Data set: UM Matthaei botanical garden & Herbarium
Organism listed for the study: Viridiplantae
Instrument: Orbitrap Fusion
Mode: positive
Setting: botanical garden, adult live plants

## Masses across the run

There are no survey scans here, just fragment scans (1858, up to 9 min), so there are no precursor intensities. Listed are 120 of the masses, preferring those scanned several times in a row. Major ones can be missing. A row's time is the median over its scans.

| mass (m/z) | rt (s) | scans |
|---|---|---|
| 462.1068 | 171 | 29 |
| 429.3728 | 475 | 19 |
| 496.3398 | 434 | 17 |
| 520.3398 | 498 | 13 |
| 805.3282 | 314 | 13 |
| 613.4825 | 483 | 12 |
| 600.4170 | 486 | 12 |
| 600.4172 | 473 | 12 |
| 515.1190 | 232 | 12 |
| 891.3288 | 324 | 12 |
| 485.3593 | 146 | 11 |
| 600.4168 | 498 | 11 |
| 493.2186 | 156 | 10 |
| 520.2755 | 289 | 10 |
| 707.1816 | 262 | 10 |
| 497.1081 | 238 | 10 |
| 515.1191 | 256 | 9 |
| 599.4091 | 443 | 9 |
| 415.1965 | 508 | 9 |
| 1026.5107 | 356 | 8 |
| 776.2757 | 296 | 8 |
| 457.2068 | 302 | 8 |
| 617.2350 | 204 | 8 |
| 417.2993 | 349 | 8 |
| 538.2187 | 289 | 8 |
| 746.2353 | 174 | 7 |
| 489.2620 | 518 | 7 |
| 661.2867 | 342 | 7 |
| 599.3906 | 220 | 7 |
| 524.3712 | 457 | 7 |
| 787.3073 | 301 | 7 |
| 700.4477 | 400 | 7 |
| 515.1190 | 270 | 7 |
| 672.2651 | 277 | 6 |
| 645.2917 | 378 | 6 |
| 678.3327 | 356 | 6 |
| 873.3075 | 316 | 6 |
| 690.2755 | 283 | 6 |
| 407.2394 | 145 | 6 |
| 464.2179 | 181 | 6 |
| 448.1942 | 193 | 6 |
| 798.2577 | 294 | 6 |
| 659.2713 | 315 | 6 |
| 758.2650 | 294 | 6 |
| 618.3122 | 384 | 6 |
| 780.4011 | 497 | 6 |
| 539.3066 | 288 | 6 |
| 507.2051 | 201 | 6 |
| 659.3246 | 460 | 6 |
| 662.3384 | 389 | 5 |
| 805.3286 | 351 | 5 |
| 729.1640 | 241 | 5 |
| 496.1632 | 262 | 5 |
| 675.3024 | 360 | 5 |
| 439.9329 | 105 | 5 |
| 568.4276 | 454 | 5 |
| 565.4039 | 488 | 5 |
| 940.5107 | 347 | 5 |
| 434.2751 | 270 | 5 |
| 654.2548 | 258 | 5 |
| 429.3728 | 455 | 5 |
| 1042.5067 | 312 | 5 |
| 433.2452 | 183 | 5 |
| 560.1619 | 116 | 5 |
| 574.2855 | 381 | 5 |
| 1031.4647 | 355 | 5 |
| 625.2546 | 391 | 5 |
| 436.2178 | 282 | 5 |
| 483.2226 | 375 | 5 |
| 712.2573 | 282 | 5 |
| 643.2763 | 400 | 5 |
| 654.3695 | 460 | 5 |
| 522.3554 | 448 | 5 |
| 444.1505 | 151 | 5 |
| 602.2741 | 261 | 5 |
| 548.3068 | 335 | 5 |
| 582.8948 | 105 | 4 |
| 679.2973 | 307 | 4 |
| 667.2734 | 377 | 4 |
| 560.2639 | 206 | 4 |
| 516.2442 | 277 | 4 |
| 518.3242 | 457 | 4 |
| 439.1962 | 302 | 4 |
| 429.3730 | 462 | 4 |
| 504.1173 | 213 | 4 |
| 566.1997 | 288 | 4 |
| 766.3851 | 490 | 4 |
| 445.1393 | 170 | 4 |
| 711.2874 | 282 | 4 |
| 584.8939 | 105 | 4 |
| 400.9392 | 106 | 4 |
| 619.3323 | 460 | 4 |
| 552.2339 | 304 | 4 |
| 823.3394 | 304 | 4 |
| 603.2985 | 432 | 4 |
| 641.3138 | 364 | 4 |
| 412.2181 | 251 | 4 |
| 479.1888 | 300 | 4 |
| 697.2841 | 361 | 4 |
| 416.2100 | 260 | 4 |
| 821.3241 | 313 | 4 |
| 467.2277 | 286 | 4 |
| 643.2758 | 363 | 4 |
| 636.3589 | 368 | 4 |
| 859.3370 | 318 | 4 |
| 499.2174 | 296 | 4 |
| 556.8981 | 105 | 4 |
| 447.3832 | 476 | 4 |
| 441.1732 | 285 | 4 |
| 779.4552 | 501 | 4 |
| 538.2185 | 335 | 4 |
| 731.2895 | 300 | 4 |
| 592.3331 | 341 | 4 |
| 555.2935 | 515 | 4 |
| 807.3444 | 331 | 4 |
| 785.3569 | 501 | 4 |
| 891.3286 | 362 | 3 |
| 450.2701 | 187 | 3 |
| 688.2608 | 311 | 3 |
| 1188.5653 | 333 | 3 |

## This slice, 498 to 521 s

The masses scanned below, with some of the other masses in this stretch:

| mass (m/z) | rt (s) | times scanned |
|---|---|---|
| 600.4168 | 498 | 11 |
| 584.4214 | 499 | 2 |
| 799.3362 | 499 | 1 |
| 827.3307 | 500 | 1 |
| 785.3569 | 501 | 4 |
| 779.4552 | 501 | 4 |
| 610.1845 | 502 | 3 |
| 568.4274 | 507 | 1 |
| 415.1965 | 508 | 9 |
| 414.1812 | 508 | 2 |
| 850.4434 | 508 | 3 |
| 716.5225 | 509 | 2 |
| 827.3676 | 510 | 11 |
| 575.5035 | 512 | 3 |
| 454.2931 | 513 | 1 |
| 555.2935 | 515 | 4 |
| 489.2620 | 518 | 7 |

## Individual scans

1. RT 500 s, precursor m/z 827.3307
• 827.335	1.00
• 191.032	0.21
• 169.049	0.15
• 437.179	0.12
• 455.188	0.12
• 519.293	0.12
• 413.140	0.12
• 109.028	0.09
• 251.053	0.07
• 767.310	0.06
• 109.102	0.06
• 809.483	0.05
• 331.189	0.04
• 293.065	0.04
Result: Tentative composition C37H56NaO19+.
Peak formulas, by exact mass:
m/z 109.028 C6H5O2+
m/z 109.102 C8H13+
m/z 169.049 C8H9O4+
m/z 191.032 C8H8NaO4+
m/z 251.053 C10H12NaO6+
m/z 293.065 C14H13O7+
m/z 331.189 C18H28NaO4+
m/z 437.179 C20H30NaO9+
m/z 455.188 C20H32NaO10+
m/z 519.293 C27H44NaO8+
m/z 767.310 C35H52NaO17+ (loss of C2H4O2)
m/z 827.335 C37H56NaO19+ (precursor)

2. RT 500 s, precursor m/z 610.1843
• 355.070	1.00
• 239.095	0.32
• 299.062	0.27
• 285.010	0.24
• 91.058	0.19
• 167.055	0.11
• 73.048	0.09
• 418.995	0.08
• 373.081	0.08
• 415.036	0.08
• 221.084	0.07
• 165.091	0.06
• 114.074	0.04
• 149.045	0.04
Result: Likely siloxane background ion.

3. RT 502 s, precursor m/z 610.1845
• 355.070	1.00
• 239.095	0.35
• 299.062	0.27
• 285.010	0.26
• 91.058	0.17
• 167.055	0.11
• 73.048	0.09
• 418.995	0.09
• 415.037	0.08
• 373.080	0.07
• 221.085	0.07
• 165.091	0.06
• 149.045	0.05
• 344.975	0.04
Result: Likely siloxane background ion.

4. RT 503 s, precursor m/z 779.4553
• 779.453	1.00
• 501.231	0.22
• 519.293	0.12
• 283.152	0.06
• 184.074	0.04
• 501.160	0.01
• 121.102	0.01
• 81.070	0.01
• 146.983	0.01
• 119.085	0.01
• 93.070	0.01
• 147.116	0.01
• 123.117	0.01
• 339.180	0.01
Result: Tentative composition C40H68NaO13+. This spectrum alone may not be enough to confirm it.
Peak formulas, by exact mass:
m/z 81.070 C6H9+
m/z 93.070 C7H9+
m/z 119.085 C9H11+
m/z 121.102 C9H13+
m/z 123.117 C9H15+
m/z 147.116 C11H15+
m/z 283.152 C13H24NaO5+
m/z 339.180 C18H27O6+
m/z 501.231 C22H38NaO11+
m/z 519.293 C27H44NaO8+
m/z 779.453 C40H68NaO13+ (precursor)

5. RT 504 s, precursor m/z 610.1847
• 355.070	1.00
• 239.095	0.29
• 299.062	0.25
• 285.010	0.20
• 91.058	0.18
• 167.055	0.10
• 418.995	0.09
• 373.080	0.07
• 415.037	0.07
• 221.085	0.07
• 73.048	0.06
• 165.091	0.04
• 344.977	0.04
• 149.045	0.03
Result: Likely siloxane background ion.

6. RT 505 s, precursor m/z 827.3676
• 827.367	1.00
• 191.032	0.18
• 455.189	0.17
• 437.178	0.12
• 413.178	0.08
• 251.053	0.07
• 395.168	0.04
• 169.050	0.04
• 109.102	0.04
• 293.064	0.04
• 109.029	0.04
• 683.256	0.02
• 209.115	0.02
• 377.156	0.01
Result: C38H60NaO18+; most likely C38H60O18 as [M+Na]+. No structure assigned.
Peak formulas, by exact mass:
m/z 109.029 C6H5O2+
m/z 109.102 C8H13+
m/z 169.050 C8H9O4+
m/z 191.032 C8H8NaO4+
m/z 209.115 C10H18NaO3+
m/z 251.053 C10H12NaO6+
m/z 293.064 C12H14NaO7+
m/z 377.156 C18H26NaO7+
m/z 395.168 C18H28NaO8+
m/z 413.178 C18H30NaO9+
m/z 437.178 C20H30NaO9+
m/z 455.189 C20H32NaO10+
m/z 827.367 C38H60NaO18+ (precursor)

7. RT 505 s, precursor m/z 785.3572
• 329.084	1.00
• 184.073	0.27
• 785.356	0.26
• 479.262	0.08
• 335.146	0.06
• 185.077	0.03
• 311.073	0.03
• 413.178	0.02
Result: Tentative composition C36H58NaO17+. A better scan would help confirm this.
Peak formulas, by exact mass:
m/z 329.084 C12H18NaO9+
m/z 335.146 C16H24NaO6+
m/z 479.262 C24H40NaO8+
m/z 785.356 C36H58NaO17+ (precursor)

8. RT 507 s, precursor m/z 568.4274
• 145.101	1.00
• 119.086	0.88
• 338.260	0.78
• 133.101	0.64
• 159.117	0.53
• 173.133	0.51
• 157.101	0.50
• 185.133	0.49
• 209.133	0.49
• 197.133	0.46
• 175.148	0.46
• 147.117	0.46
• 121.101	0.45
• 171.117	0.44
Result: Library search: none. Tentative formulas, best first: C36H59NO2P+, score 0.13. Small ions: 173.133 C13H17+, 171.117 C13H15+, 159.117 C12H15+, 157.101 C12H13+, 147.117 C11H15+, 145.101 C11H13+, 133.101 C10H13+, 121.101 C9H13+, 119.086 C9H11+.

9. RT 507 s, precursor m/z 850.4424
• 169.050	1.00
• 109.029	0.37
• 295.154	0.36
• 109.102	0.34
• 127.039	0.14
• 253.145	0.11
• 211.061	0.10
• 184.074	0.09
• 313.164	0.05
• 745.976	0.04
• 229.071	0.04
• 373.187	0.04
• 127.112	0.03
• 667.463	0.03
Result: C40H68NO18+; most likely C40H64O18 as [M+NH4]+. No structure assigned.
Peak formulas, by exact mass:
m/z 109.029 C6H5O2+
m/z 109.102 C8H13+
m/z 127.039 C6H7O3+
m/z 169.050 C8H9O4+
m/z 211.061 C10H11O5+
m/z 295.154 C16H23O5+
m/z 313.164 C16H25O6+

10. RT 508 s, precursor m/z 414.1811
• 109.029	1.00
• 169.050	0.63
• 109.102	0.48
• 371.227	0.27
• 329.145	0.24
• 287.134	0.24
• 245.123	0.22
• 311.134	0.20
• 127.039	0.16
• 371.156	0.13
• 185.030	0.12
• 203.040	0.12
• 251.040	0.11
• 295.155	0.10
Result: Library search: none. No formula scored well. Small ions: 127.039 C6H7O3+, 109.102 C8H13+, 109.029 C6H5O2+.

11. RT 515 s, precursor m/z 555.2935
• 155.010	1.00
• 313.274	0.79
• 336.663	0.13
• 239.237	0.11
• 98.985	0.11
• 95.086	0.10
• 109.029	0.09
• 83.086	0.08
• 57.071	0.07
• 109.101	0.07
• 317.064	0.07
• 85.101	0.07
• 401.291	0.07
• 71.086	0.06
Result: Likely the lipid LPI 16:0 (C25H49O12P, [M+H-H2O]+).
Peak formulas, by exact mass:
m/z 57.071 C4H9+
m/z 71.086 C5H11+
m/z 83.086 C6H11+
m/z 85.101 C6H13+
m/z 95.086 C7H11+
m/z 98.985 H4O4P+
m/z 109.029 C6H5O2+
m/z 109.101 C8H13+
m/z 155.010 C3H8O5P+
m/z 239.237 C16H31O+
m/z 313.274 C19H37O3+
m/z 317.064 C9H18O10P+
m/z 401.291 C22H41O6+ (loss of C3H7O5P)

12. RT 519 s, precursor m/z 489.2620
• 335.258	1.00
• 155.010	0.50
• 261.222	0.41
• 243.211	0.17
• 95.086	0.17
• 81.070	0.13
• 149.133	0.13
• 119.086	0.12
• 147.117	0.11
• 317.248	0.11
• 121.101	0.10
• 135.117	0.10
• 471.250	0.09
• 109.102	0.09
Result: Tentative composition C24H42O8P+.
Peak formulas, by exact mass:
m/z 81.070 C6H9+
m/z 95.086 C7H11+
m/z 109.102 C8H13+
m/z 119.086 C9H11+
m/z 121.101 C9H13+
m/z 135.117 C10H15+
m/z 147.117 C11H15+
m/z 149.133 C11H17+
m/z 155.010 C3H8O5P+
m/z 243.211 C18H27+
m/z 261.222 C18H29O+
m/z 317.248 C21H33O2+ (loss of C3H9O6P)
m/z 335.258 C21H35O3+ (loss of C3H7O5P)
m/z 471.250 C24H40O7P+ (loss of H2O)

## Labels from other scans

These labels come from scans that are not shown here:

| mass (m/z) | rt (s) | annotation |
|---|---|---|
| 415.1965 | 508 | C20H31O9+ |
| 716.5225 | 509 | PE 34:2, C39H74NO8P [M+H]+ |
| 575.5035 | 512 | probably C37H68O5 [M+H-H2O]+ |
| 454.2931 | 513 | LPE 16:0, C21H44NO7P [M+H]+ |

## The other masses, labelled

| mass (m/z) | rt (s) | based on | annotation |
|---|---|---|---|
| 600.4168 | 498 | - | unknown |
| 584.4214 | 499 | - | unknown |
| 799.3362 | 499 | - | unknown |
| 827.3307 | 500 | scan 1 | tentatively C37H56NaO19+ |
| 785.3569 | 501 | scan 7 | tentatively C36H58NaO17+ |
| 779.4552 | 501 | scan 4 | tentatively C40H68NaO13+ |
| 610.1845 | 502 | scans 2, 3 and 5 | probably a siloxane background ion |
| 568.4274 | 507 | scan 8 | unknown |
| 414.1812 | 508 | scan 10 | unknown |
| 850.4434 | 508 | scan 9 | probably C40H64O18 [M+NH4]+ |
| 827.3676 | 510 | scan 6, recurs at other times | probably C38H60O18 [M+Na]+ (perhaps background, or a peak's tail) |
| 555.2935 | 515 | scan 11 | likely LPI 16:0, C25H49O12P [M+H-H2O]+ |
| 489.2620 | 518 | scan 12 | tentatively C24H42O8P+ |